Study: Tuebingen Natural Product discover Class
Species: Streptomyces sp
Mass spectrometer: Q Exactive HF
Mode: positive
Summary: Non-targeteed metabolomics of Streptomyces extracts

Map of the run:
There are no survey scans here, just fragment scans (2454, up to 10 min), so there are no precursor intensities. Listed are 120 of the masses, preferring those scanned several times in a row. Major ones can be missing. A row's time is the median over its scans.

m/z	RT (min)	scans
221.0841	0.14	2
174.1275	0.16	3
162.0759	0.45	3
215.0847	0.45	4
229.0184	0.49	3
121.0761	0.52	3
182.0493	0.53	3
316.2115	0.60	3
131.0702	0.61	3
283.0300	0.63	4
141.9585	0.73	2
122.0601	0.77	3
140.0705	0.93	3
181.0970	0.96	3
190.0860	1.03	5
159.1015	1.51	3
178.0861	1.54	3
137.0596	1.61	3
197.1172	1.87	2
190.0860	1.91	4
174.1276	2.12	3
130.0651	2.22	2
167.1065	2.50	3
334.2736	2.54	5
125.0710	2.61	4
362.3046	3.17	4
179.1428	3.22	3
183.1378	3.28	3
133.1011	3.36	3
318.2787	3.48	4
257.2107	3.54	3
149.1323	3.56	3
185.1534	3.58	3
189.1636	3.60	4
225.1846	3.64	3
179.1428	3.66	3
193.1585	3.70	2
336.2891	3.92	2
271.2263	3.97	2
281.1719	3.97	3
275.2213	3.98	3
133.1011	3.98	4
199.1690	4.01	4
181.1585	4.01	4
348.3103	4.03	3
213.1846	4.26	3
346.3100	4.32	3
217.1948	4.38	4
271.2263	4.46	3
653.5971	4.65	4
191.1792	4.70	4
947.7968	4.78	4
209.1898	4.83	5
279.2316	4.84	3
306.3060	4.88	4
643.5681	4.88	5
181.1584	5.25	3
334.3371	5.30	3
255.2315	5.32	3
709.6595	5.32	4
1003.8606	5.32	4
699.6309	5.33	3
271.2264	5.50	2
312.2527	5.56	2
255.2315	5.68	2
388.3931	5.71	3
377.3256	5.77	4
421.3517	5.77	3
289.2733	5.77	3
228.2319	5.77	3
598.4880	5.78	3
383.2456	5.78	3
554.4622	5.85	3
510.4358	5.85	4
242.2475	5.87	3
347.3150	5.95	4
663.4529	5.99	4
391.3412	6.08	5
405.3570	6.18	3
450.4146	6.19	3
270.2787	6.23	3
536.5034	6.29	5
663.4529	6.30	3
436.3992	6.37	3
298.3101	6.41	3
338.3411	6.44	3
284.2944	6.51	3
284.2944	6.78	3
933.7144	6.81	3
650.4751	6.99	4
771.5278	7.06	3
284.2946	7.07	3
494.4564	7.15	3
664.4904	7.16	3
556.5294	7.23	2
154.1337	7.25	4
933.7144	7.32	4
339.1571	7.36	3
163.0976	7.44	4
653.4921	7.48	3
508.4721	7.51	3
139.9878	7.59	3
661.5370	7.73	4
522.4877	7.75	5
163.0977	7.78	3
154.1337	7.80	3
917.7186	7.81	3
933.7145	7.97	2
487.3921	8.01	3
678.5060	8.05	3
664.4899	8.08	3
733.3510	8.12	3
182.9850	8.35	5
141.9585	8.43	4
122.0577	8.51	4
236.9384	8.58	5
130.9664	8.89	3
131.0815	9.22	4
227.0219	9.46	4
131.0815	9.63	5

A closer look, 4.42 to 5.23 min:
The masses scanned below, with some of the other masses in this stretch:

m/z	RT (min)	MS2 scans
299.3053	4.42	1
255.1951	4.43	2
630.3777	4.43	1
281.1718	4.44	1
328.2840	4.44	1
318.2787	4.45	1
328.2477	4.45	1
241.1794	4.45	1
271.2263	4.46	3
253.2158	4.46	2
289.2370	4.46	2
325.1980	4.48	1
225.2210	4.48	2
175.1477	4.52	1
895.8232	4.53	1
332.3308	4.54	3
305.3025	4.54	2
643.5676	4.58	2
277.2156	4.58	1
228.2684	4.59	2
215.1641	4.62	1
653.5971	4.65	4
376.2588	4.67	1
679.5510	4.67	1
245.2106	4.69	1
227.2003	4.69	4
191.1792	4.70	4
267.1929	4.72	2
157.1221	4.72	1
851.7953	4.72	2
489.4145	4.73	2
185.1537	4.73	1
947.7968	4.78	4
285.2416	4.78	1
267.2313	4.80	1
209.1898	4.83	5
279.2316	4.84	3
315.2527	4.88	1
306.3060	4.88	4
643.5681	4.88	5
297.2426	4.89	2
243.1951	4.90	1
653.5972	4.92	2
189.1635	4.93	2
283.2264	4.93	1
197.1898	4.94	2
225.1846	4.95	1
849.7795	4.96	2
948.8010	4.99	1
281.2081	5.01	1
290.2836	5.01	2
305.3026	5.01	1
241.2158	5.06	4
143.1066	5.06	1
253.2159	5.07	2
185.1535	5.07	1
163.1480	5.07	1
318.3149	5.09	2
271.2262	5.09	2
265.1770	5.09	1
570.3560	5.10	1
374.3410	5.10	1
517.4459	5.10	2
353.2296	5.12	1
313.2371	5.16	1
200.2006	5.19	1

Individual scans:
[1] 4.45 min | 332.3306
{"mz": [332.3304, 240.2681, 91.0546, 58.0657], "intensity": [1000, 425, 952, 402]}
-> Benzyl-dimethyl-tetradecylammonium, CCCCCCCCCCCCCC[N+](C)(C)Cc1ccccc1 or a close isomer (C23H42N, [M]+). Confidence 0.97. Likely class: Benzene and substituted derivatives.
Assigned peaks:
332.3304: precursor
240.2681: C16H34N+
91.0546: C7H7+
58.0657: C3H8N+

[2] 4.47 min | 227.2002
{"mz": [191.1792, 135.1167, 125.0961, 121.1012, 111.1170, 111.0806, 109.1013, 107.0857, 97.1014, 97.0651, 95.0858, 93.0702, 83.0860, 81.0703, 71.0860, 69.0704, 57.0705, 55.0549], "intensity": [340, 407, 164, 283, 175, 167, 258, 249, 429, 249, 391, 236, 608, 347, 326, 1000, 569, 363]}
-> Composition C14H27O2+; not identified further. Confidence 1.00.
Assigned peaks:
191.1792: C14H23+
125.0961: C8H13O+
121.1012: C9H13+
111.1170: C8H15+
111.0806: C7H11O+
109.1013: C8H13+
107.0857: C8H11+
97.1014: C7H13+
97.0651: C6H9O+
95.0858: C7H11+
93.0702: C7H9+
83.0860: C6H11+
81.0703: C6H9+
71.0860: C5H11+
69.0704: C5H9+
57.0705: C4H9+
55.0549: C4H7+

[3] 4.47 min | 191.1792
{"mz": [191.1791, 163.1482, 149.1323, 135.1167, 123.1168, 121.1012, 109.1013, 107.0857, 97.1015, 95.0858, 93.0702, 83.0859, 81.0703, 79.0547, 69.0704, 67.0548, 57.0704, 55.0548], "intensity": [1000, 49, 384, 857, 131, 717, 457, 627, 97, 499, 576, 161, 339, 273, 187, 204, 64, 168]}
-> Composition C14H23+; not identified further. Confidence 1.00.
Assigned peaks:
191.1791: precursor
163.1482: C12H19+
149.1323: C11H17+
135.1167: C10H15+
123.1168: C9H15+
121.1012: C9H13+
109.1013: C8H13+
107.0857: C8H11+
97.1015: C7H13+
95.0858: C7H11+
93.0702: C7H9+
83.0859: C6H11+
81.0703: C6H9+
79.0547: C6H7+
69.0704: C5H9+
67.0548: C5H7+
57.0704: C4H9+
55.0548: C4H7+

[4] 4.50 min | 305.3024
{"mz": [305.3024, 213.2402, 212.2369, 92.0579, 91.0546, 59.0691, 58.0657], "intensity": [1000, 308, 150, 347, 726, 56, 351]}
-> [M]+ of C21H38N; probably Benzododecinium, CCCCCCCCCCCC[N+](C)(C)Cc1ccccc1 or a near isomer. Confidence 0.80. Likely class: Benzene and substituted derivatives. What was isolated is the M+1 isotope of that ion.

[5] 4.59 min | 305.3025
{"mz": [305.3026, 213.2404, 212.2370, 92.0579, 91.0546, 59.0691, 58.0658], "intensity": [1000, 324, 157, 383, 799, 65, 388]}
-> [M]+ of C21H38N; probably Benzododecinium, CCCCCCCCCCCC[N+](C)(C)Cc1ccccc1 or a near isomer. What was isolated is the M+1 isotope of that ion. Confidence 0.80.

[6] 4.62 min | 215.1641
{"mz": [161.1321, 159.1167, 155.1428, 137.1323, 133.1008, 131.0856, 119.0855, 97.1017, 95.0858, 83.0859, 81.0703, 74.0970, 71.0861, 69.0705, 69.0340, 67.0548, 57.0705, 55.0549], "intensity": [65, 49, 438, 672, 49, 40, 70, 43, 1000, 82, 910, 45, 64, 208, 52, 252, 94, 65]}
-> Ion C12H23O3+, likely [M+H]+ of C12H22O3; structure open. Confidence 0.95.
Assigned peaks:
161.1321: C12H17+
155.1428: C10H19O+
137.1323: C10H17+
133.1008: C10H13+
119.0855: C9H11+
97.1017: C7H13+
95.0858: C7H11+
83.0859: C6H11+
81.0703: C6H9+
71.0861: C5H11+
69.0705: C5H9+
69.0340: C4H5O+
67.0548: C5H7+
57.0705: C4H9+
55.0549: C4H7+

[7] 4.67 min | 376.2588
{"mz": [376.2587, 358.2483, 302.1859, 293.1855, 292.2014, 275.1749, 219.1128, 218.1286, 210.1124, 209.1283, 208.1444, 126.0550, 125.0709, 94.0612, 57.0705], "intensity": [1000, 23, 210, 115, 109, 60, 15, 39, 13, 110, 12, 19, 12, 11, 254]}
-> Likely CC(C)(C)C(=O)Nc1cc(NC(=O)C(C)(C)C)cc(NC(=O)C(C)(C)C)c1 (C21H33N3O3, [M+H]+).

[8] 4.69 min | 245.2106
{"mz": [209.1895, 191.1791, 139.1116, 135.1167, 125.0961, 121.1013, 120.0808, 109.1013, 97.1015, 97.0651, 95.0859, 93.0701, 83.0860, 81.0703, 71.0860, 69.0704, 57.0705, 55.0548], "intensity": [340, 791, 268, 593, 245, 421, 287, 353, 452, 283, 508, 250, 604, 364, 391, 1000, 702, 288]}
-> Mass differences fit 2 H2O to 209.1895, 3 H2O to 191.1791. By mass alone: 97.1015 C7H13+, 83.0860 C6H11+, 71.0860 C5H11+, 69.0704 C5H9+, 55.0548 C4H7+.

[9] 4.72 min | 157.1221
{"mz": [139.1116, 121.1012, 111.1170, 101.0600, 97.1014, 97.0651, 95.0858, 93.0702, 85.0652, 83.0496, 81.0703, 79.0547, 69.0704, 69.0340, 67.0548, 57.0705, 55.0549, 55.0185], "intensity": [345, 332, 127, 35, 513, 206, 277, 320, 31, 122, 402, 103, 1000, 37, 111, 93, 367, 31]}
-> Tentatively Delta-nonalactone, CCCCC1CCCC(=O)O1 or a related isomer (C9H16O2, [M+H]+). Confidence 0.50. Likely class: Lactones.
Chance of each structure for C9H16O2 [M+H]+:
Delta-nonalactone, CCCCC1CCCC(=O)O1 14%
-Nonanolactone, CCCCCC1CCC(=O)O1 14%
3-Methyl-4-octanolide, CCCCC1OC(=O)CC1C 5%
4-Hydroxynonenal, CCCCCC(O)C=CC=O 3%
not listed 64%
Assigned peaks:
139.1116: C9H15O+
121.1012: C9H13+
111.1170: C8H15+
97.1014: C7H13+
97.0651: C6H9O+
95.0858: C7H11+
93.0702: C7H9+
83.0496: C5H7O+
81.0703: C6H9+
79.0547: C6H7+
69.0704: C5H9+
67.0548: C5H7+
57.0705: C4H9+
55.0549: C4H7+

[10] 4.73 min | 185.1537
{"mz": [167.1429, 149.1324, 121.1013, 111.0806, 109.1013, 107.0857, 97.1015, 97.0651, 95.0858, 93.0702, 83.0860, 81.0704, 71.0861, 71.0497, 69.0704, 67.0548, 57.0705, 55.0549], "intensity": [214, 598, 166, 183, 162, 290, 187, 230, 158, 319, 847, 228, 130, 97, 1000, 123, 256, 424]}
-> [M+H]+ of C11H20O2; probably delta-Undecalactone, CCCCCCC1CCCC(=O)O1 or a near isomer. Confidence 0.80.
Chance of each structure:
delta-Undecalactone, CCCCCCC1CCCC(=O)O1 as [M+H]+ 16%
11-hydroxyundecanoic acid, O=C(O)CCCCCCCCCCO as [M+H-H2O]+ 6%
CCCCCCC1(C)CCC(=O)O1 as [M+H]+ 4%
not listed 74%
Assigned peaks:
167.1429: C11H19O+
149.1324: C11H17+
121.1013: C9H13+
111.0806: C7H11O+
109.1013: C8H13+
107.0857: C8H11+
97.1015: C7H13+
97.0651: C6H9O+
95.0858: C7H11+
93.0702: C7H9+
83.0860: C6H11+
81.0704: C6H9+
71.0861: C5H11+
71.0497: C4H7O+
69.0704: C5H9+
67.0548: C5H7+
57.0705: C4H9+
55.0549: C4H7+

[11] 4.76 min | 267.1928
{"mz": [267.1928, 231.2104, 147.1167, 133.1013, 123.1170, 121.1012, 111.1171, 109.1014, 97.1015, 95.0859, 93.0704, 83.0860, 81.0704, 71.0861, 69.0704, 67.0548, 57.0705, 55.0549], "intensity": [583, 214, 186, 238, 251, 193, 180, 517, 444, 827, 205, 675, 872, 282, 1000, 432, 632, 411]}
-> Ion C14H28NaO3+, likely [M+Na]+ of C14H28O3; structure open. Another ion of the same compound would help confirm this. Confidence 0.86.
Assigned peaks:
267.1928: precursor
147.1167: C11H15+
133.1013: C10H13+
123.1170: C9H15+
121.1012: C9H13+
111.1171: C8H15+
109.1014: C8H13+
97.1015: C7H13+
95.0859: C7H11+
93.0704: C7H9+
83.0860: C6H11+
81.0704: C6H9+
71.0861: C5H11+
69.0704: C5H9+
67.0548: C5H7+
57.0705: C4H9+
55.0549: C4H7+

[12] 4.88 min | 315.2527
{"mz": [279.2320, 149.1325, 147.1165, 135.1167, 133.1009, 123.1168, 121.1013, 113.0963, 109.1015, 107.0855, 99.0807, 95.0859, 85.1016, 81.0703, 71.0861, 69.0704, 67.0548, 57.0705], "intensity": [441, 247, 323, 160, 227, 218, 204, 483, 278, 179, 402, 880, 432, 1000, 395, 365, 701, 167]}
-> Ion C18H35O4+, likely [M+H]+ of C18H34O4; structure open. Confidence 0.93. Likely class: Fatty Acyls.
Assigned peaks:
279.2320: C18H31O2+
149.1325: C11H17+
147.1165: C11H15+
135.1167: C10H15+
133.1009: C10H13+
123.1168: C9H15+
121.1013: C9H13+
113.0963: C7H13O+
109.1015: C8H13+
107.0855: C8H11+
99.0807: C6H11O+
95.0859: C7H11+
85.1016: C6H13+
81.0703: C6H9+
71.0861: C5H11+
69.0704: C5H9+
67.0548: C5H7+
57.0705: C4H9+

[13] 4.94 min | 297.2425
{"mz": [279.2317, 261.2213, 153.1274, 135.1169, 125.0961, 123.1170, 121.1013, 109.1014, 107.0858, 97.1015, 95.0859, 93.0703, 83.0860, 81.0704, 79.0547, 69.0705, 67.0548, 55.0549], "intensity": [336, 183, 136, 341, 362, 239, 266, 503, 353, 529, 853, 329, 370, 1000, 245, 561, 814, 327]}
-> Elutes with scan 12, and the two masses fit one molecule, C18H34O4, as [M+H]+ there and [M+H-H2O]+ here. Tentatively the lipid FA 18:1;O2 (C18H34O4, [M+H-H2O]+). Confidence 0.55.
Assigned peaks:
279.2317: C18H31O2+
261.2213: C18H29O+
153.1274: C10H17O+
135.1169: C10H15+
125.0961: C8H13O+
123.1170: C9H15+
121.1013: C9H13+
109.1014: C8H13+
107.0858: C8H11+
97.1015: C7H13+
95.0859: C7H11+
93.0703: C7H9+
83.0860: C6H11+
81.0704: C6H9+
79.0547: C6H7+
69.0705: C5H9+
67.0548: C5H7+
55.0549: C4H7+

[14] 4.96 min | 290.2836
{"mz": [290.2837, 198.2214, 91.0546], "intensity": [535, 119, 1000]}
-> [M]+ of C20H36N; probably benzyl-dimethyl-undecylazanium, CCCCCCCCCCC[N+](C)(C)Cc1ccccc1 or a near isomer. Confidence 0.75. Likely class: Benzene and substituted derivatives.
Assigned peaks:
290.2837: precursor
198.2214: C13H28N+
91.0546: C7H7+

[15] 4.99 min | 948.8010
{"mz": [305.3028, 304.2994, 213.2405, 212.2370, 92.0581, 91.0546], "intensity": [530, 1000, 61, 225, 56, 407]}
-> Best ion formula, uncertain: C61H106NO6+.

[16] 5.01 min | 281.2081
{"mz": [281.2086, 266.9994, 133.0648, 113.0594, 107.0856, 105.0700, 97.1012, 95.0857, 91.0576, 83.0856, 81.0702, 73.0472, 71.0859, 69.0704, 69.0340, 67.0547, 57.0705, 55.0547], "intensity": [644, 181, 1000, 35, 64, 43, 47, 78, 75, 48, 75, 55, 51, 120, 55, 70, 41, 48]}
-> Best ion formula, uncertain: C15H30NaO3+. Another ion of the same compound would help confirm this.

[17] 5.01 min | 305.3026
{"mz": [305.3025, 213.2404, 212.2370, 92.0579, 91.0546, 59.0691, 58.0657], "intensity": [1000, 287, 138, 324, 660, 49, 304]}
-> [M]+ of C21H38N; probably Benzododecinium, CCCCCCCCCCCC[N+](C)(C)Cc1ccccc1 or a near isomer. Confidence 0.82. Likely class: Benzene and substituted derivatives. What was isolated is the M+1 isotope of that ion.

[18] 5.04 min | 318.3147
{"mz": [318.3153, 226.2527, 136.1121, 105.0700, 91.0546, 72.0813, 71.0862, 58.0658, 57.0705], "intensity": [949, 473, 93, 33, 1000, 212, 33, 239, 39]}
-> Tentatively Benzalkonium, CCCCCCCCCCCCC[N+](C)(C)Cc1ccccc1 or a related isomer (C22H40N, [M]+). Confidence 0.52.
Assigned peaks:
318.3153: precursor
226.2527: C15H32N+
136.1121: C9H14N+
91.0546: C7H7+
72.0813: C4H10N+
58.0658: C3H8N+

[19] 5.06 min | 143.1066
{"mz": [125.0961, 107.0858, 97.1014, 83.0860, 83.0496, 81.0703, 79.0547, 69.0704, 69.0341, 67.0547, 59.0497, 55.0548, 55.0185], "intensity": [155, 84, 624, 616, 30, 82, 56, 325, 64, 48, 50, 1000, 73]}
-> Tentatively gamma-Octanolactone, CCCCC1CCC(=O)O1 or a related isomer (C8H14O2, [M+H]+). Confidence 0.66. Likely class: Lactones.
Chance of each structure for C8H14O2 [M+H]+:
gamma-Octanolactone, CCCCC1CCC(=O)O1 24%
CCCC1CCCC(=O)O1 17%
not listed 59%
Assigned peaks:
125.0961: C8H13O+
107.0858: C8H11+
97.1014: C7H13+
83.0860: C6H11+
81.0703: C6H9+
79.0547: C6H7+
69.0704: C5H9+
69.0341: C4H5O+
67.0547: C5H7+
59.0497: C3H7O+
55.0548: C4H7+
55.0185: C3H3O+

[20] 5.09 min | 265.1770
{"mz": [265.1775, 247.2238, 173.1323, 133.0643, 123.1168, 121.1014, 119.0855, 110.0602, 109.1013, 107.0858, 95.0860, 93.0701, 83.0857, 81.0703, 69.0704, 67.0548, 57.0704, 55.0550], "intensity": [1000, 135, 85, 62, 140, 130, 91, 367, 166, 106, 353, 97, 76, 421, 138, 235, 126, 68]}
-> Best ion formula, uncertain: C14H26NaO3+. Confidence 0.59.
Assigned peaks:
265.1775: precursor
173.1323: C13H17+
123.1168: C9H15+
121.1014: C9H13+
119.0855: C9H11+
109.1013: C8H13+
107.0858: C8H11+
95.0860: C7H11+
93.0701: C7H9+
83.0857: C6H11+
81.0703: C6H9+
69.0704: C5H9+
67.0548: C5H7+
57.0704: C4H9+
55.0550: C4H7+

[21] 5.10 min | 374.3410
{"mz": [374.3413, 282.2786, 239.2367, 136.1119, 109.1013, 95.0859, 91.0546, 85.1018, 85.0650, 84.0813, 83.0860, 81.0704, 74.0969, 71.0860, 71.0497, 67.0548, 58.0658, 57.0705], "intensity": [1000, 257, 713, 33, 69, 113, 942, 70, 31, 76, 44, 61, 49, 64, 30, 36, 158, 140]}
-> Ion C25H44NO+, likely [M]+ of C25H44NO; structure open. Confidence 0.83. Likely class: Benzene and substituted derivatives. A better scan would help confirm this.
Chance of each structure for C25H44NO [M]+:
CCCCCCCCCCCC(=O)CCCC[N+](C)(C)Cc1ccccc1 (in silico) 14%
CCCCCCCCCCCCC(=O)CCC[N+](C)(C)Cc1ccccc1 (in silico) 6%
not listed 80%
Assigned peaks:
374.3413: precursor
239.2367: C16H31O+
109.1013: C8H13+
95.0859: C7H11+
91.0546: C7H7+
85.1018: C6H13+
84.0813: C5H10N+
83.0860: C6H11+
81.0704: C6H9+
74.0969: C4H12N+
71.0860: C5H11+
58.0658: C3H8N+
57.0705: C4H9+

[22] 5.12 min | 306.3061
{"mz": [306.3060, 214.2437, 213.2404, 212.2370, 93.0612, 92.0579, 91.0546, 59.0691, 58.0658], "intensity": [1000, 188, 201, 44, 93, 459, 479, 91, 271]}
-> Best ion formula, uncertain: C21H38N+. What was isolated is the M+2 isotope of that ion.

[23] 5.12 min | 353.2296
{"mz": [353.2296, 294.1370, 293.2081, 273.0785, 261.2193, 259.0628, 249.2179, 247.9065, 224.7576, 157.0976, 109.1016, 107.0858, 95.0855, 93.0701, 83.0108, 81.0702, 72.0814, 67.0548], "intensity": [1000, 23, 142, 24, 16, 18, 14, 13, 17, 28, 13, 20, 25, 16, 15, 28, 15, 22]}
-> Ion C18H34NaO5+, likely [M+Na]+ of C18H34O5; structure open.

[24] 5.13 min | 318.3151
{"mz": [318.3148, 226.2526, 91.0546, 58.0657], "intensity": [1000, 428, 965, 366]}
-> [M]+ of C22H40N; probably Benzalkonium, CCCCCCCCCCCCC[N+](C)(C)Cc1ccccc1 or a near isomer. Confidence 0.79.
Assigned peaks:
318.3148: precursor
226.2526: C15H32N+
91.0546: C7H7+
58.0657: C3H8N+

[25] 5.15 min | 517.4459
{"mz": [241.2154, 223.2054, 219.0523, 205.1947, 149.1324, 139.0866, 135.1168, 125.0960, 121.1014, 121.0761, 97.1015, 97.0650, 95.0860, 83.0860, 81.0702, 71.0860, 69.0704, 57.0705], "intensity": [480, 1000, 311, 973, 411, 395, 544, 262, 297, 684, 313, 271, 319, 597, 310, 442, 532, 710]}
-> Composition C30H61O6+; not identified further. Confidence 0.99. Likely class: Fatty Acyls.
Assigned peaks:
223.2054: C15H27O+
205.1947: C15H25+
149.1324: C11H17+
135.1168: C10H15+
125.0960: C8H13O+
121.1014: C9H13+
97.1015: C7H13+
97.0650: C6H9O+
95.0860: C7H11+
83.0860: C6H11+
81.0702: C6H9+
71.0860: C5H11+
69.0704: C5H9+
57.0705: C4H9+

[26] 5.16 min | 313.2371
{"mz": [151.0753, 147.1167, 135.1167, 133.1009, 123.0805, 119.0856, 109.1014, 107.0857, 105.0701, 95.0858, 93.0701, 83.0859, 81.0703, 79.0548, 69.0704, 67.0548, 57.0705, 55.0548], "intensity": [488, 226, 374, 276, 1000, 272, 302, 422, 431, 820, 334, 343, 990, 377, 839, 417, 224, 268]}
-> Composition C18H33O4+; not identified further. Confidence 1.00.
Chance of each structure for C18H32O4 [M+H]+:
dimethyl hexadec-2-enedioate, COC(=O)C=CCCCCCCCCCCCCC(=O)OC 26%
not listed 74%
Assigned peaks:
151.0753: C9H11O2+
147.1167: C11H15+
135.1167: C10H15+
133.1009: C10H13+
123.0805: C8H11O+
119.0856: C9H11+
109.1014: C8H13+
107.0857: C8H11+
105.0701: C8H9+
95.0858: C7H11+
93.0701: C7H9+
83.0859: C6H11+
81.0703: C6H9+
79.0548: C6H7+
69.0704: C5H9+
67.0548: C5H7+
57.0705: C4H9+
55.0548: C4H7+

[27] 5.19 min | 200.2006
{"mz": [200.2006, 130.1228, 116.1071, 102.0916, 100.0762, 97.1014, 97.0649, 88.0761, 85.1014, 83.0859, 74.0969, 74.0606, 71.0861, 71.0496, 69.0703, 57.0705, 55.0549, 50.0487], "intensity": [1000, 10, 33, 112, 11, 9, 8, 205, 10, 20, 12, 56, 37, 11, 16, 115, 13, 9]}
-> [M+H]+ of C12H25NO; probably Dodecanamide, CCCCCCCCCCCC(N)=O or a near isomer. Confidence 0.76.
Assigned peaks:
200.2006: precursor
130.1228: C7H16NO+
116.1071: C6H14NO+
102.0916: C5H12NO+
100.0762: C5H10NO+
97.1014: C7H13+
88.0761: C4H10NO+
85.1014: C6H13+
83.0859: C6H11+
74.0969: C4H12N+
74.0606: C3H8NO+
71.0861: C5H11+
71.0496: C4H7O+
69.0703: C5H9+
57.0705: C4H9+
55.0549: C4H7+

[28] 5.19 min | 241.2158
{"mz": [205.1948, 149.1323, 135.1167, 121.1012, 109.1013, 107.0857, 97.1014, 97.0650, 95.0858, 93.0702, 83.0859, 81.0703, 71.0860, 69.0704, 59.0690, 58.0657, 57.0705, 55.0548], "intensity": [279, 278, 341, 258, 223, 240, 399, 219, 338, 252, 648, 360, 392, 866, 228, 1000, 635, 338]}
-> Composition C15H29O2+; not identified further. Confidence 1.00.
Assigned peaks:
205.1948: C15H25+
121.1012: C9H13+
109.1013: C8H13+
107.0857: C8H11+
97.1014: C7H13+
97.0650: C6H9O+
95.0858: C7H11+
93.0702: C7H9+
83.0859: C6H11+
81.0703: C6H9+
71.0860: C5H11+
69.0704: C5H9+
57.0705: C4H9+
55.0548: C4H7+

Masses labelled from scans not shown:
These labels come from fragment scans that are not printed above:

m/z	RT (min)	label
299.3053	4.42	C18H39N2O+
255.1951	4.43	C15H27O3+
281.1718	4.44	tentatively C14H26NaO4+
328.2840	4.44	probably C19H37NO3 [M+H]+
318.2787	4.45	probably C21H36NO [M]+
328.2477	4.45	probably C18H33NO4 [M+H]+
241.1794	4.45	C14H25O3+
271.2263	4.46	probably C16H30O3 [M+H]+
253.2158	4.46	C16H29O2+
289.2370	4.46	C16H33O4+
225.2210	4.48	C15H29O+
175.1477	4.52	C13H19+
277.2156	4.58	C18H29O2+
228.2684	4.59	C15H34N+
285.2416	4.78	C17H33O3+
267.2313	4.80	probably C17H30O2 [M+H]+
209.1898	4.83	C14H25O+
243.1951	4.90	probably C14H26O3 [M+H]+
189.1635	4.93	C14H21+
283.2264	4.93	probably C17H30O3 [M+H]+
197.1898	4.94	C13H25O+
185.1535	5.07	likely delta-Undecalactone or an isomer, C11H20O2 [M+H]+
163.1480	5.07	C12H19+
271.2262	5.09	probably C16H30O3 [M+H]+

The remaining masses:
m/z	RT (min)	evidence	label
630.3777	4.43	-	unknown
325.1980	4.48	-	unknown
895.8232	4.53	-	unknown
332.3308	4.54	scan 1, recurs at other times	Benzyl-dimethyl-tetradecylammonium or an isomer, C23H42N [M]+, usually a lab contaminant (perhaps background, or a peak's tail)
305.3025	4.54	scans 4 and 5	perhaps an isotope peak of C21H38N+
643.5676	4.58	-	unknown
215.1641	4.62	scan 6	probably C12H22O3 [M+H]+
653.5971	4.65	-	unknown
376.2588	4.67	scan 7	likely CC(C)(C)C(=O)Nc1cc(NC(=O)C(C)(C)C)cc(NC(=O)C(C)(C)C)c1, C21H33N3O3 [M+H]+, usually a lab contaminant
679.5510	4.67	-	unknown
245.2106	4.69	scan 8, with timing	probably [M+H]+ of the molecule that gives 267.1929 (C14H28O3)
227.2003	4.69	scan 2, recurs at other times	C14H27O2+ (perhaps background, or a peak's tail)
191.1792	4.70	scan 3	C14H23+
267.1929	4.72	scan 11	probably C14H28O3 [M+Na]+
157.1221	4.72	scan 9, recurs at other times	tentatively Delta-nonalactone or an isomer, C9H16O2 [M+H]+ (perhaps background, or a peak's tail)
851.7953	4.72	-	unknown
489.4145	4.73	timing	probably [2M+H]+ of the molecule that gives 267.1929 (C14H28O3)
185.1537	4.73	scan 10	likely delta-Undecalactone or an isomer, C11H20O2 [M+H]+
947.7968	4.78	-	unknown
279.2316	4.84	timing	probably [M+H-2H2O]+ of the molecule that gives 297.2426 (tentatively FA 18:1;O2)
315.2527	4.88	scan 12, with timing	probably [M+H]+ of the molecule that gives 297.2426 (tentatively FA 18:1;O2)
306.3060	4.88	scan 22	perhaps an isotope peak of C21H38N+
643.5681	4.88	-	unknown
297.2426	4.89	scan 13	tentatively FA 18:1;O2, C18H34O4 [M+H-H2O]+
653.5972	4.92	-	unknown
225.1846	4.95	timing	probably [M+H-H2O]+ of the molecule that gives 243.1951 (C14H26O3)
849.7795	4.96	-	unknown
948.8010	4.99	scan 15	tentatively C61H106NO6+
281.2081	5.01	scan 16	tentatively C15H30NaO3+
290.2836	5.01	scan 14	likely benzyl-dimethyl-undecylazanium or an isomer, C20H36N [M]+, usually a lab contaminant
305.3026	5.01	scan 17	perhaps an isotope peak of C21H38N+
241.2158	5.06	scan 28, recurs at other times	C15H29O2+ (perhaps background, or a peak's tail)
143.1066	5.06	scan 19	tentatively gamma-Octanolactone or an isomer, C8H14O2 [M+H]+
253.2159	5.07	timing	probably [M+H-H2O]+ of the molecule that gives 271.2262 (C16H30O3)
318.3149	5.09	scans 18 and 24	likely Benzalkonium or an isomer, C22H40N [M]+, usually a lab contaminant
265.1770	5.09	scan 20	tentatively C14H26NaO3+
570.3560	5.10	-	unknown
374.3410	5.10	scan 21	probably C25H44NO [M]+
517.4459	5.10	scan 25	C30H61O6+
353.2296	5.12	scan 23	probably C18H34O5 [M+Na]+
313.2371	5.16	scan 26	C18H33O4+
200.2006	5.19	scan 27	likely Dodecanamide or an isomer, C12H25NO [M+H]+, usually a lab contaminant

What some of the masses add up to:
- At 4.72 min, 3 masses probably come from one molecule, C14H28O3: 267.1929 [M+Na]+, 245.2106 [M+H]+ and 489.4145 [2M+H]+.
- At 4.89 min, 3 masses probably come from one molecule, tentatively FA 18:1;O2 (C18H34O4): 297.2426 [M+H-H2O]+, 315.2527 [M+H]+ and 279.2316 [M+H-2H2O]+.
- At 4.90 min, 2 masses probably come from one molecule, C14H26O3: 243.1951 [M+H]+ and 225.1846 [M+H-H2O]+.
- At 5.09 min, 2 masses probably come from one molecule, C16H30O3: 271.2262 [M+H]+ and 253.2159 [M+H-H2O]+.